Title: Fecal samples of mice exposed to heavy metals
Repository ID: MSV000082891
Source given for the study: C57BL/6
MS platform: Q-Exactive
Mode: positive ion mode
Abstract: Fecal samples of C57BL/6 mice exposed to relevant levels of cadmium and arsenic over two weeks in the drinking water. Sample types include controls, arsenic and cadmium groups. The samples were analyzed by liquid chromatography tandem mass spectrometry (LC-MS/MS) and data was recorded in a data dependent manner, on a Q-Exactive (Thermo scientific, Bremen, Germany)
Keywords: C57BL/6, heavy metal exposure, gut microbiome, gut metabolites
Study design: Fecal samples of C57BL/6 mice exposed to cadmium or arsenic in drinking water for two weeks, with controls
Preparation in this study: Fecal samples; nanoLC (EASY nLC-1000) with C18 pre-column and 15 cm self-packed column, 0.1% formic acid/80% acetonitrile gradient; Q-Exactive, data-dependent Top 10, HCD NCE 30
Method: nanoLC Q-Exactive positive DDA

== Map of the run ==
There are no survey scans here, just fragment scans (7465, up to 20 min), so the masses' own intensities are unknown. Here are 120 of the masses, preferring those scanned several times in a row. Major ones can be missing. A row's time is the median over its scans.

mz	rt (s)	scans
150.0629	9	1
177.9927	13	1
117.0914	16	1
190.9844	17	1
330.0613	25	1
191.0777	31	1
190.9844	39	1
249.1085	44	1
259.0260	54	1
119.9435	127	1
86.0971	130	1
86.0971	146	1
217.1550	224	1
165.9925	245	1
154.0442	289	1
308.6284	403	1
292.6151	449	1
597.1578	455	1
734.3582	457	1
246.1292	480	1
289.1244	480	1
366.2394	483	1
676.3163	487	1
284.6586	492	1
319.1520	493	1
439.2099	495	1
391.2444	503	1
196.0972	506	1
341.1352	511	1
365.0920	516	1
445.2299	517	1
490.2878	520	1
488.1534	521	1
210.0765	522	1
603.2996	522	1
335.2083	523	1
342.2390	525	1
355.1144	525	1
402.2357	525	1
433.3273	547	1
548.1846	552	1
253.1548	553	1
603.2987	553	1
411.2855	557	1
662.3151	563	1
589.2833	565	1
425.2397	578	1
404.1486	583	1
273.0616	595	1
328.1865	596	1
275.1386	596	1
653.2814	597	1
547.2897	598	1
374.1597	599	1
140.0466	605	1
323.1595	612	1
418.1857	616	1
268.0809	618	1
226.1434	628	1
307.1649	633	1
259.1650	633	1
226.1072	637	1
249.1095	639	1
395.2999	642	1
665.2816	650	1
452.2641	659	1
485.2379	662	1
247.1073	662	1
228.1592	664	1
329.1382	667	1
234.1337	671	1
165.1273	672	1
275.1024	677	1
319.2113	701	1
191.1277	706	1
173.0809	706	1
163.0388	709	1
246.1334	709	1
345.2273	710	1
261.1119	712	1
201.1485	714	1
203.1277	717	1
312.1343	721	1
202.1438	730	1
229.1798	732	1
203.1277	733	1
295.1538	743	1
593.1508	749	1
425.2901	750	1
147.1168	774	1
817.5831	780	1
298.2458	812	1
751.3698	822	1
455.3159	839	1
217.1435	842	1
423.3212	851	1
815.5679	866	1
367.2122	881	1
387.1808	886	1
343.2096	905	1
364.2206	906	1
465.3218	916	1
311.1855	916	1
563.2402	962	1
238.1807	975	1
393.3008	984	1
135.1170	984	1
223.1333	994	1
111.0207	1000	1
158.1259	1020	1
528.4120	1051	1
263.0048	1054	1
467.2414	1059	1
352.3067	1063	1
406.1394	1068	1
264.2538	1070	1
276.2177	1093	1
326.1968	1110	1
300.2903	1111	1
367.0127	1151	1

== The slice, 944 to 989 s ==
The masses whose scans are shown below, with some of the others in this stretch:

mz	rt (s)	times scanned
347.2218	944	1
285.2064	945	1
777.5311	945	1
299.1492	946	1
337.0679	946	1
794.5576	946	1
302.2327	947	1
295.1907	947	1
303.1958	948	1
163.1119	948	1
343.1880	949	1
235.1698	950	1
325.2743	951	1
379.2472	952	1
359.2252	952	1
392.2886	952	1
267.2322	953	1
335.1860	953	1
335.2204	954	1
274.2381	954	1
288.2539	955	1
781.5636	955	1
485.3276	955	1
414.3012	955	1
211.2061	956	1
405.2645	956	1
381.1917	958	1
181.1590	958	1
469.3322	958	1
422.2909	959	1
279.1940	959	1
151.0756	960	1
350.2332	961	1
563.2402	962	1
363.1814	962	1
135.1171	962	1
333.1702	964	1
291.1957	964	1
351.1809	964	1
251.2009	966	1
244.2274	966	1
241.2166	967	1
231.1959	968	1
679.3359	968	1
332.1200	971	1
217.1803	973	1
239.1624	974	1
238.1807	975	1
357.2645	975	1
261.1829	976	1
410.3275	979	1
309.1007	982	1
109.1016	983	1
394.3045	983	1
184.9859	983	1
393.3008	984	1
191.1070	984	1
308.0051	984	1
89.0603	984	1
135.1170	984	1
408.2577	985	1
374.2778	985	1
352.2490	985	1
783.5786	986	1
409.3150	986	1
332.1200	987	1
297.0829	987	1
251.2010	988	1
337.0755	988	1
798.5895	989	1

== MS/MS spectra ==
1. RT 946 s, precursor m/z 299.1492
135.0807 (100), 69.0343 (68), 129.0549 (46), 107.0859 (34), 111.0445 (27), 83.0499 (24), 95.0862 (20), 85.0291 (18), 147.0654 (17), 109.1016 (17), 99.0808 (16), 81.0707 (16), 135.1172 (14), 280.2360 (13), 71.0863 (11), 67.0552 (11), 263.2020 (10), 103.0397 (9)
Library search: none. Candidate ion formulas, none certain: C15H23O6+ 0.80. Top candidate: [M+H]+ of C15H22O6. Assuming C15H23O6+: peaks explained: 147.0654 C6H11O4+, 135.1172 C10H15+, 135.0807 C9H11O+, 129.0549 C6H9O3+, 111.0445 C6H7O2+, 109.1016 C8H13+, 107.0859 C8H11+, 103.0397 C4H7O3+, 99.0808 C6H11O+, 95.0862 C7H11+, 85.0291 C4H5O2+, 83.0499 C5H7O+, 81.0707 C6H9+, 71.0863 C5H11+, 69.0343 C4H5O+, 67.0552 C5H7+.

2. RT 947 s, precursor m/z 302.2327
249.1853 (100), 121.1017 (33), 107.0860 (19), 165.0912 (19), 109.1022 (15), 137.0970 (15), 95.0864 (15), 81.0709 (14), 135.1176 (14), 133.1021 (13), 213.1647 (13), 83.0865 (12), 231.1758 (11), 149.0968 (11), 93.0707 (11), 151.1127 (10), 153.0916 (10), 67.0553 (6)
Ion C16H32NO4+, likely [M+NH4]+ of C16H28O4; structure open.
Fragment ions: 67.0553: C5H7+ | 81.0709: C6H9+ | 83.0865: C6H11+ | 93.0707: C7H9+ | 95.0864: C7H11+ | 107.0860: C8H11+ | 109.1022: C8H13+ | 121.1017: C9H13+ | 133.1021: C10H13+ | 135.1176: C10H15+ | 137.0970: C9H13O+ | 149.0968: C10H13O+ | 151.1127: C10H15O+ | 153.0916: C9H13O2+ | 165.0912: C10H13O2+ | 213.1647: C16H21+ | 231.1758: C16H23O+ | 249.1853: C16H25O2+

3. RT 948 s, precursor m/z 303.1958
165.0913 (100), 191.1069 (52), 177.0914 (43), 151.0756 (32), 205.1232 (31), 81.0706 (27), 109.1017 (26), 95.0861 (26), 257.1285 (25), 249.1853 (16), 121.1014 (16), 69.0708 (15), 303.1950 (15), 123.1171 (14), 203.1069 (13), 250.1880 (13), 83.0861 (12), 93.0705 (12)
Composition C19H27O3+; not identified further.
Fragment ions: 69.0708: C5H9+ | 81.0706: C6H9+ | 83.0861: C6H11+ | 93.0705: C7H9+ | 95.0861: C7H11+ | 109.1017: C8H13+ | 121.1014: C9H13+ | 123.1171: C9H15+ | 151.0756: C9H11O2+ | 165.0913: C10H13O2+ | 177.0914: C11H13O2+ | 191.1069: C12H15O2+ | 203.1069: C13H15O2+ | 205.1232: C13H17O2+ | 249.1853: C16H25O2+ | 303.1950: C19H27O3+ (precursor)

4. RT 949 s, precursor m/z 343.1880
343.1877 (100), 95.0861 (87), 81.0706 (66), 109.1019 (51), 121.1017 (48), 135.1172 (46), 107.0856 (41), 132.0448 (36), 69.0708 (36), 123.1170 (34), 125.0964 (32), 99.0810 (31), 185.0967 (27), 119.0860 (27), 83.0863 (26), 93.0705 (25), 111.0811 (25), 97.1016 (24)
Ion formula probably C19H28NaO4+.
Fragment ions: 69.0708: C5H9+ | 81.0706: C6H9+ | 83.0863: C6H11+ | 93.0705: C7H9+ | 95.0861: C7H11+ | 97.1016: C7H13+ | 99.0810: C6H11O+ | 107.0856: C8H11+ | 109.1019: C8H13+ | 111.0811: C7H11O+ | 119.0860: C9H11+ | 121.1017: C9H13+ | 123.1170: C9H15+ | 125.0964: C8H13O+ | 135.1172: C10H15+ | 185.0967: C13H13O+ | 343.1877: C19H28NaO4+ (precursor)

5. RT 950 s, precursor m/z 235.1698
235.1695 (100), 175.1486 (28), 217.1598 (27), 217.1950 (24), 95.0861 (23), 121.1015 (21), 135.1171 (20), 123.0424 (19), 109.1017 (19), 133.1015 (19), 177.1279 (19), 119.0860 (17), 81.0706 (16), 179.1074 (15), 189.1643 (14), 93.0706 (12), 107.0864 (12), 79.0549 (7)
Ion C15H23O2+, likely [M+H]+ of C15H22O2; structure open.
Fragment ions: 79.0549: C6H7+ | 81.0706: C6H9+ | 93.0706: C7H9+ | 95.0861: C7H11+ | 107.0864: C8H11+ | 109.1017: C8H13+ | 119.0860: C9H11+ | 121.1015: C9H13+ | 133.1015: C10H13+ | 135.1171: C10H15+ | 175.1486: C13H19+ | 177.1279: C12H17O+ | 179.1074: C11H15O2+ | 189.1643: C14H21+ | 217.1598: C15H21O+ | 235.1695: C15H23O2+ (precursor)

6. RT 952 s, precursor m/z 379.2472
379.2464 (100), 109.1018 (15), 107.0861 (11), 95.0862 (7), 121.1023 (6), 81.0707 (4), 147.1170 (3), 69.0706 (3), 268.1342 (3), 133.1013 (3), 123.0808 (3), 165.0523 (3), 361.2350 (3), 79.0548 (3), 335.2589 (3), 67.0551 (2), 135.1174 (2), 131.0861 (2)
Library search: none. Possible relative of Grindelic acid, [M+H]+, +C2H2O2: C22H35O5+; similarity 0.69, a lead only. Candidate ion formulas, none certain: C22H35O5+ 0.88. Assuming C22H35O5+: fragment formulas: 335.2589 C21H35O3+, 147.1170 C11H15+, 135.1174 C10H15+, 133.1013 C10H13+, 131.0861 C10H11+, 123.0808 C8H11O+, 121.1023 C9H13+, 109.1018 C8H13+, 107.0861 C8H11+, 95.0862 C7H11+, 81.0707 C6H9+, 79.0548 C6H7+, 69.0706 C5H9+, 67.0551 C5H7+. Precursor loses CO2 to 335.2589.

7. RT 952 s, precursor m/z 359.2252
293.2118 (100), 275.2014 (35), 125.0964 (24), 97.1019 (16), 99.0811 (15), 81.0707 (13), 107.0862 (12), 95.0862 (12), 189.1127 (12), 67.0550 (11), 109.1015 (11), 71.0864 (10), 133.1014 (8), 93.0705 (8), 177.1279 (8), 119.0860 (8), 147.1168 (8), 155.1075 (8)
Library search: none. Candidate ion formulas, none certain: C19H35O4S+ 0.67. Top candidate: [M+H]+ of C19H34O4S. Assuming C19H35O4S+: peaks explained: 293.2118 C18H29O3+, 275.2014 C18H27O2+, 189.1127 C9H17O4+, 177.1279 C12H17O+, 155.1075 C9H15O2+, 147.1168 C11H15+, 133.1014 C10H13+, 125.0964 C8H13O+, 119.0860 C9H11+, 109.1015 C8H13+, 107.0862 C8H11+, 99.0811 C6H11O+, 97.1019 C7H13+, 95.0862 C7H11+, 93.0705 C7H9+, 81.0707 C6H9+, 71.0864 C5H11+, 67.0550 C5H7+.

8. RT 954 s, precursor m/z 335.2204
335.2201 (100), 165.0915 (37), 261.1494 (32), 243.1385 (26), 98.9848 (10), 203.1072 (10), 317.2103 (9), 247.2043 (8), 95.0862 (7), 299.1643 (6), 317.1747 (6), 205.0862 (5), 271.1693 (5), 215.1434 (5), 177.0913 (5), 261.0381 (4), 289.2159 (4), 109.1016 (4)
Composition C18H32NaO4+; not identified further. This ion alone may not settle the call.
Fragment ions: 95.0862: C7H11+ | 109.1016: C8H13+ | 165.0915: C10H13O2+ | 177.0913: C11H13O2+ | 215.1434: C15H19O+ | 247.2043: C15H28NaO+ | 289.2159: C17H30NaO2+ | 317.2103: C18H30NaO3+ | 335.2201: C18H32NaO4+ (precursor)

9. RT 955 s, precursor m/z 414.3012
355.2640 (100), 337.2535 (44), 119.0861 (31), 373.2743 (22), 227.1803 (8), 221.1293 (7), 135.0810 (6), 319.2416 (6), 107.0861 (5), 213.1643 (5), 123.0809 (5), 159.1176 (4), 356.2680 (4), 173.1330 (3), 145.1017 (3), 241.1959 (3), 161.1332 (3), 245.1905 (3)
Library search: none. Candidate ion formulas, none certain: C26H40NO3+ 0.89. Assuming C26H40NO3+: fragments: 373.2743 C24H37O3+, 355.2640 C24H35O2+, 337.2535 C24H33O+, 319.2416 C24H31+, 227.1803 C17H23+, 213.1643 C16H21+, 159.1176 C12H15+, 135.0810 C9H11O+, 123.0809 C8H11O+, 119.0861 C9H11+, 107.0861 C8H11+.

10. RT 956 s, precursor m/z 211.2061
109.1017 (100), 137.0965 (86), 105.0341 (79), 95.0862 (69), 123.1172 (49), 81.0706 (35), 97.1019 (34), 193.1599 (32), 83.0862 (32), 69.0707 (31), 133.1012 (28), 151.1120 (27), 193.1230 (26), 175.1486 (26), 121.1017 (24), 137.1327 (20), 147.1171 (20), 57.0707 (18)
Ion C14H27O+, likely [M+H]+ of C14H26O; structure open.
Fragment ions: 57.0707: C4H9+ | 69.0707: C5H9+ | 81.0706: C6H9+ | 83.0862: C6H11+ | 95.0862: C7H11+ | 97.1019: C7H13+ | 109.1017: C8H13+ | 123.1172: C9H15+ | 137.1327: C10H17+

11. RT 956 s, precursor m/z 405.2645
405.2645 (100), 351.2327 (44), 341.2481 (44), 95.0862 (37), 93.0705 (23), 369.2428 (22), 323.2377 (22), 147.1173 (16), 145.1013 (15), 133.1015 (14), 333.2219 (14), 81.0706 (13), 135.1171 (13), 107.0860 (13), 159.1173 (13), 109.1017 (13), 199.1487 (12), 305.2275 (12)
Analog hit: Muricholic acid | CC(CCC(=O)O)C1CCC2C3C(O)C(O)C4CC(O)CCC4(C)C3CCC12C | [M+H]+ | delta -4.0313 | -H4. (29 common, 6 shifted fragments) Likely C24H36O5, observed as [M+H]+. The formula is firmer than the structure.
Fragment ions: 81.0706: C6H9+ | 93.0705: C7H9+ | 95.0862: C7H11+ | 107.0860: C8H11+ | 109.1017: C8H13+ | 133.1015: C10H13+ | 135.1171: C10H15+ | 145.1013: C11H13+ | 147.1173: C11H15+ | 159.1173: C12H15+ | 199.1487: C15H19+ | 305.2275: C23H29+ | 333.2219: C24H29O+ | 351.2327: C24H31O2+ | 369.2428: C24H33O3+ | 405.2645: C24H37O5+ (precursor)

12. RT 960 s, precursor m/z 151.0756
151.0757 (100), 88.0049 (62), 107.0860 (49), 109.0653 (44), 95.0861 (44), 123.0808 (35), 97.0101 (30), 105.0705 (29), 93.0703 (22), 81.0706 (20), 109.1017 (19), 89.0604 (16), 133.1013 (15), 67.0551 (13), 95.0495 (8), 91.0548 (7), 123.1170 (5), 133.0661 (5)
Composition C9H11O2+; not identified further.
Fragment ions: 67.0551: C5H7+ | 81.0706: C6H9+ | 91.0548: C7H7+ | 93.0703: C7H9+ | 95.0495: C6H7O+ | 95.0861: C7H11+ | 105.0705: C8H9+ | 107.0860: C8H11+ | 109.0653: C7H9O+ | 123.0808: C8H11O+ | 133.0661: C9H9O+ | 151.0757: C9H11O2+ (precursor)

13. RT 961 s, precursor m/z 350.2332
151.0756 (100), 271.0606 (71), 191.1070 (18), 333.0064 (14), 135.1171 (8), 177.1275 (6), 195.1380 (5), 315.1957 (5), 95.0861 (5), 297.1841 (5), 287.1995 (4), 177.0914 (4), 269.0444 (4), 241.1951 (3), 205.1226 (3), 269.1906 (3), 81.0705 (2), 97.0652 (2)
Ion C20H32NO4+, likely [M+NH4]+ of C20H28O4; structure open.
Fragment ions: 95.0861: C7H11+ | 135.1171: C10H15+ | 151.0756: C9H11O2+ | 177.0914: C11H13O2+ | 177.1275: C12H17O+ | 191.1070: C12H15O2+ | 195.1380: C12H19O2+ | 315.1957: C20H27O3+
Structure candidates for C20H28O4 [M+NH4]+, most likely first: 0.43 7'-carboxy-gamma-tocotrienol, CC(=CCCC1(C)CCc2cc(O)c(C)c(C)c2O1)CCC(=O)O | 0.57 other

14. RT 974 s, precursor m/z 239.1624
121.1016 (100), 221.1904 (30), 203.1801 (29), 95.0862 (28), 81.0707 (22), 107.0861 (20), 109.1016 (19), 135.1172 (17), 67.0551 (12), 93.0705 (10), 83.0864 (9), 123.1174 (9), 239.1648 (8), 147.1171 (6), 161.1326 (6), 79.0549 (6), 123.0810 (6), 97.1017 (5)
Ion formula probably C12H24NaO3+. This ion alone may not settle the call.
Fragment ions: 67.0551: C5H7+ | 79.0549: C6H7+ | 81.0707: C6H9+ | 83.0864: C6H11+ | 93.0705: C7H9+ | 95.0862: C7H11+ | 97.1017: C7H13+ | 107.0861: C8H11+ | 109.1016: C8H13+ | 121.1016: C9H13+ | 123.0810: C8H11O+ | 123.1174: C9H15+ | 135.1172: C10H15+ | 147.1171: C11H15+ | 161.1326: C12H17+ | 239.1648: C12H24NaO3+ (precursor)

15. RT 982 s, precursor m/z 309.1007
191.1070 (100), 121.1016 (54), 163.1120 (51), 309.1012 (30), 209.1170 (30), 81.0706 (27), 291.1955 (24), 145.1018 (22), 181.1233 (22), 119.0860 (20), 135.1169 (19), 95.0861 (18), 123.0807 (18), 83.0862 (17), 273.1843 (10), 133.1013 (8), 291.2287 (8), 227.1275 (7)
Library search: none. Candidate ion formulas, none certain: C12H21O7S+ 0.22. Low-mass fragments fit 145.1018 C11H13+, 135.1169 C10H15+, 133.1013 C10H13+, 121.1016 C9H13+, 119.0860 C9H11+, 95.0861 C7H11+, 83.0862 C6H11+, 81.0706 C6H9+.

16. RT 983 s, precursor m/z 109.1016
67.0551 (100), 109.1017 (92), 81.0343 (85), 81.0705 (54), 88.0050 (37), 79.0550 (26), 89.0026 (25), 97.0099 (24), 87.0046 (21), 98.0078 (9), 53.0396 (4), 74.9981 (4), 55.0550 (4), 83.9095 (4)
Composition C8H13+; not identified further.

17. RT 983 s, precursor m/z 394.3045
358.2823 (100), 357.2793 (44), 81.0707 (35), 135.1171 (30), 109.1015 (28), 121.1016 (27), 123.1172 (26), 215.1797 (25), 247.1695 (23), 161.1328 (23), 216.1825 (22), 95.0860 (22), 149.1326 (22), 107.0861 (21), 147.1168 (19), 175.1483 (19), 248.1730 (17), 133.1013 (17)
Composition C24H41O4+; not identified further. Class: Steroids and steroid derivatives. The selected precursor is its M+1 isotope peak.

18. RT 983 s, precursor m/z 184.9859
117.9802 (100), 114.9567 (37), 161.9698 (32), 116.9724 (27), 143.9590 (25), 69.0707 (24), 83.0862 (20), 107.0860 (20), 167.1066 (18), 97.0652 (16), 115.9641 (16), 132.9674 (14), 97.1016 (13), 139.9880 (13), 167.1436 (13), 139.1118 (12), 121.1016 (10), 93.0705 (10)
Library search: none. No formula scored well.

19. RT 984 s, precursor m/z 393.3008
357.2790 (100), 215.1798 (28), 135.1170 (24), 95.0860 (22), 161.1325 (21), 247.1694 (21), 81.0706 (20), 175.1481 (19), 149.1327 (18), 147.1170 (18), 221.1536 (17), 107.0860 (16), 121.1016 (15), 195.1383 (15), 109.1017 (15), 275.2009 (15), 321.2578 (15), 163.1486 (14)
Likely Deoxycholic acid, CC(CCC(=O)O)C1CCC2C3CCC4CC(O)CCC4(C)C3CC(O)C12C or a close isomer (C24H40O4, [M+H]+).
Fragment ions: 81.0706: C6H9+ | 95.0860: C7H11+ | 107.0860: C8H11+ | 109.1017: C8H13+ | 121.1016: C9H13+ | 135.1170: C10H15+ | 147.1170: C11H15+ | 149.1327: C11H17+ | 161.1325: C12H17+ | 163.1486: C12H19+ | 175.1481: C13H19+ | 195.1383: C12H19O2+ | 215.1798: C16H23+ | 221.1536: C14H21O2+ | 247.1694: C16H23O2+ | 275.2009: C18H27O2+ | 321.2578: C24H33+ | 357.2790: C24H37O2+
Structure candidates for C24H40O4 [M+H]+, most likely first: 0.38 Deoxycholic acid, CC(CCC(=O)O)C1CCC2C3CCC4CC(O)CCC4(C)C3CC(O)C12C | 0.11 Hyodeoxycholic acid, CC(CCC(=O)O)C1CCC2C3CC(O)C4CC(O)CCC4(C)C3CCC12C | 0.11 ChenoDeoxyCholic acid, CC(CCC(=O)O)C1CCC2C3C(O)CC4CC(O)CCC4(C)C3CCC12C | 0.04 CC(CCC(=O)O)C1CCC2C3CCC4CC(O)CCC4(C)C3C(O)CC12C | 0.36 other

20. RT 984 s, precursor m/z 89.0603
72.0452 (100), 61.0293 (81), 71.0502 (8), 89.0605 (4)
Ion C4H9O2+, likely [M+H]+ of C4H8O2; structure open. Some main peaks are unassigned, so the spectrum may be mixed.

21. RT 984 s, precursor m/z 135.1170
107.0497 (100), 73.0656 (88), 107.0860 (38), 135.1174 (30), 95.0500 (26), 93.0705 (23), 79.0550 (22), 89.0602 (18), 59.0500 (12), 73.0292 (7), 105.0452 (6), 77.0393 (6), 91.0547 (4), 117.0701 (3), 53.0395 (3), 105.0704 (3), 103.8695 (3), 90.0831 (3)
Composition C10H15+; not identified further. Some main peaks are unassigned, so the spectrum may be mixed.

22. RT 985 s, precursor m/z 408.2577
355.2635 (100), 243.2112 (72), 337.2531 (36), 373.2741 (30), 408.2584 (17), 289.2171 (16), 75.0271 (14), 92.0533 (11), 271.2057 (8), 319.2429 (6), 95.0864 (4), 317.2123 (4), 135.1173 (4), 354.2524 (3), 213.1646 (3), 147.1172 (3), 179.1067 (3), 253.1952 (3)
Ion formula probably C23H38NO3S+.

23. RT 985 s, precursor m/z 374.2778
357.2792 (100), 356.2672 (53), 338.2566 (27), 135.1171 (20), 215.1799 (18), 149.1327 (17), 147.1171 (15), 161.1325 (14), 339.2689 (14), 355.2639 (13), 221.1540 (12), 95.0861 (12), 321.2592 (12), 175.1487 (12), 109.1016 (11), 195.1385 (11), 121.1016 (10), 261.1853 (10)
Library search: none. No formula scored well. Precursor loses H2O to 356.2672, 2 H2O to 338.2566. Low-mass fragments fit 161.1325 C12H17+, 149.1327 C11H17+, 147.1171 C11H15+, 135.1171 C10H15+, 121.1016 C9H13+, 109.1016 C8H13+, 95.0861 C7H11+.

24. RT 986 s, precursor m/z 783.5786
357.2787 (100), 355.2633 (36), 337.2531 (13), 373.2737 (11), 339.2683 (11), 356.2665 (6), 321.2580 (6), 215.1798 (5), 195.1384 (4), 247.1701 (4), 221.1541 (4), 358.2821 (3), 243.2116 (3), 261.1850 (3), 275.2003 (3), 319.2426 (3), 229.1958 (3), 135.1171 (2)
[M+H]+ of C48H78O8; a weak lead is CC(CCC(=O)O)C1CCC2C3C(O)CC4CC(OC(=O)CCC(C)C5CCC6C7C(O)CC8CC(O)CCC8(C)C7CC(O)C56C)CCC4(C)C3CCC12C or something close to it.
Fragment ions: 215.1798: C16H23+ | 321.2580: C24H33+ | 337.2531: C24H33O+ | 339.2683: C24H35O+ | 355.2633: C24H35O2+ | 357.2787: C24H37O2+ | 373.2737: C24H37O3+
Structure candidates for C48H78O8 [M+H]+, most likely first: 0.38 CC(CCC(=O)O)C1CCC2C3C(O)CC4CC(OC(=O)CCC(C)C5CCC6C7C(O)CC8CC(O)CCC8(C)C7CC(O)C56C)CCC4(C)C3CCC12C | 0.10 CC(CCC(=O)OC1CCC2(C)C(C1)CC(O)C1C2CC(O)C2(C)C(C(C)CCC(=O)O)CCC12)C1CCC2C3CCC4CC(O)CCC4(C)C3CC(O)C12C | 0.07 CC(CCC(=O)OC1CCC2(C)C(C1)CC(O)C1C2CC(O)C2(C)C(C(C)CCC(=O)O)CCC12)C1CCC2C3C(O)CC4CC(O)CCC4(C)C3CCC12C | 0.45 other

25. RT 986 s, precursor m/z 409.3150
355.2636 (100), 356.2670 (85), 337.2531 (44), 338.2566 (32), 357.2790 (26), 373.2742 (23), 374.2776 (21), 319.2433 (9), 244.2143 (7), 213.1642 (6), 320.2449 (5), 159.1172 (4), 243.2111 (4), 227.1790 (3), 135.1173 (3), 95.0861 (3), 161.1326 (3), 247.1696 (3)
Likely 7alpha-hydroxy-3-oxo-5beta-cholan-24-oate, CC(CCC(=O)O)C1CCC2C3C(O)CC4CC(=O)CCC4(C)C3CCC12C or a close isomer (C24H38O4, [M+NH4]+). The selected precursor is its M+1 isotope peak.

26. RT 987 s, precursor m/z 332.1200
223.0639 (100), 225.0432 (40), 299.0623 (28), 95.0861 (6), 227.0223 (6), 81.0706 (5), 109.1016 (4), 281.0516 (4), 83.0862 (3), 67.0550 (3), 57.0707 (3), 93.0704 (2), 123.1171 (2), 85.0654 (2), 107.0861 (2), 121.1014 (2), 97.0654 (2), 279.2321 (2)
Reads as siloxane background ion.

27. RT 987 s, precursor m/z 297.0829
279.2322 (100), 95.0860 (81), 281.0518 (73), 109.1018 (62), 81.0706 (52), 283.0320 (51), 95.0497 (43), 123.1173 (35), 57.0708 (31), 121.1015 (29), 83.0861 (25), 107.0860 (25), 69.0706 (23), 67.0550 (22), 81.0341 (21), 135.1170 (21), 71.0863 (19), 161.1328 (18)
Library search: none. No formula scored well. Low-mass fragments fit 95.0860 C7H11+, 95.0497 C6H7O+, 83.0861 C6H11+, 81.0706 C6H9+, 81.0341 C5H5O+, 71.0863 C5H11+, 69.0706 C5H9+, 67.0550 C5H7+, 57.0708 C4H9+.

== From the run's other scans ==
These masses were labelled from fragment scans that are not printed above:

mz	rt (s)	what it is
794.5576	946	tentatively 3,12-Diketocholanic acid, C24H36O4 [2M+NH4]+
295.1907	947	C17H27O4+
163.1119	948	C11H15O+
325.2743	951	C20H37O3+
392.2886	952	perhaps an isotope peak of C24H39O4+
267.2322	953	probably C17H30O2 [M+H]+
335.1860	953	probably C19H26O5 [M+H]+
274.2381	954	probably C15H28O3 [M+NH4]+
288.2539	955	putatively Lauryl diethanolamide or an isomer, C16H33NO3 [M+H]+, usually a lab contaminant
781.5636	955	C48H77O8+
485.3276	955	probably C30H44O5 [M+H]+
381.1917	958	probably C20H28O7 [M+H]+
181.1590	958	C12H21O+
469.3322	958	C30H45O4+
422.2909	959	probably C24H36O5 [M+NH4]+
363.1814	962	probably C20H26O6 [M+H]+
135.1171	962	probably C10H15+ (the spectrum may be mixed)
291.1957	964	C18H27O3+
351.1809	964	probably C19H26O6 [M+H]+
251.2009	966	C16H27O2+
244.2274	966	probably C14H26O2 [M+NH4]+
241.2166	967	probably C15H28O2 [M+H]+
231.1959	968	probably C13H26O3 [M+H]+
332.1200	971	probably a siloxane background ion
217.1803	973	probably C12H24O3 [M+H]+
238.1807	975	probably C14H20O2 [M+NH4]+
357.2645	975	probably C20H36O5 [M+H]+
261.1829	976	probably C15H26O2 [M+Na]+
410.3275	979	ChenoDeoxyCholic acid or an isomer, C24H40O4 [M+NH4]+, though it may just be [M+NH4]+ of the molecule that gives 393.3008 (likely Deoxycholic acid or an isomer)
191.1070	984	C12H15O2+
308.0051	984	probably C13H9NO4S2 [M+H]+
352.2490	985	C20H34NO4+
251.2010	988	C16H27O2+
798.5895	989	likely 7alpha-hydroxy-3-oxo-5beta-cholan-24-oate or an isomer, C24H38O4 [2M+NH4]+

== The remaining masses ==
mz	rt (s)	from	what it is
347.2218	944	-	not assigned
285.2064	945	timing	probably [M+H]+ of the molecule that gives 302.2327 (C16H28O4)
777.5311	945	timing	probably [2M+H]+ of the molecule that gives 794.5576 (tentatively 3,12-Diketocholanic acid)
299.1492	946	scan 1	not assigned
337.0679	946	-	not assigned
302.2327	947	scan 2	probably C16H28O4 [M+NH4]+
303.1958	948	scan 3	C19H27O3+
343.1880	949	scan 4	tentatively C19H28NaO4+
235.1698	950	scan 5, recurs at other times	probably C15H22O2 [M+H]+ (perhaps background, or a peak's tail)
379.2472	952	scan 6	not assigned
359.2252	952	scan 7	not assigned
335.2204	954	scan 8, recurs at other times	probably C18H32NaO4+ (perhaps background, or a peak's tail)
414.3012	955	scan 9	not assigned
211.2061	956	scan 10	probably C14H26O [M+H]+
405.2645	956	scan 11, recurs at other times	probably C24H36O5 [M+H]+ (perhaps background, or a peak's tail)
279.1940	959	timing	probably [M+Na]+ of the molecule that gives 274.2381 (C15H28O3)
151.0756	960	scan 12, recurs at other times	C9H11O2+ (perhaps background, or a peak's tail)
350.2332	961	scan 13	probably C20H28O4 [M+NH4]+
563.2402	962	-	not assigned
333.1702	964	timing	probably [M+H-H2O]+ of the molecule that gives 351.1809 (C19H26O6)
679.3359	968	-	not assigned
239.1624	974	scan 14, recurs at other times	tentatively C12H24NaO3+ (perhaps background, or a peak's tail)
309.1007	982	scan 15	not assigned
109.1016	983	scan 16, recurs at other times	probably C8H13+ (perhaps background, or a peak's tail)
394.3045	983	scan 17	perhaps an isotope peak of C24H41O4+
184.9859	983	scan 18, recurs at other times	not assigned (perhaps background, or a peak's tail)
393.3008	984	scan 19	likely Deoxycholic acid or an isomer, C24H40O4 [M+H]+
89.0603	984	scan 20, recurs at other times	probably C4H8O2 [M+H]+ (the spectrum may be mixed) (perhaps background, or a peak's tail)
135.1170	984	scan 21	probably C10H15+ (the spectrum may be mixed)
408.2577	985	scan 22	tentatively C23H38NO3S+
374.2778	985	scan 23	not assigned
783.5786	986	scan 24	tentatively CC(CCC(=O)O)C1CCC2C3C(O)CC4CC(OC(=O)CCC(C)C5CCC6C7C(O)CC8CC(O)CCC8(C)C7CC(O)C56C)CCC4(C)C3CCC12C or an isomer, C48H78O8 [M+H]+
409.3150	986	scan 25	perhaps an isotope peak of C24H42NO4+
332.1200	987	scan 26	probably a siloxane background ion
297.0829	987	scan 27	not assigned
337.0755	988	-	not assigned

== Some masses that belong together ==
- At 946 s, 2 masses probably come from one molecule, tentatively 3,12-Diketocholanic acid (C24H36O4): 794.5576 [2M+NH4]+ and 777.5311 [2M+H]+.
- At 947 s, 2 masses probably come from one molecule, C16H28O4: 302.2327 [M+NH4]+ and 285.2064 [M+H]+.
- At 954 s, 2 masses probably come from one molecule, C15H28O3: 274.2381 [M+NH4]+ and 279.1940 [M+Na]+.
- At 964 s, 2 masses probably come from one molecule, C19H26O6: 351.1809 [M+H]+ and 333.1702 [M+H-H2O]+.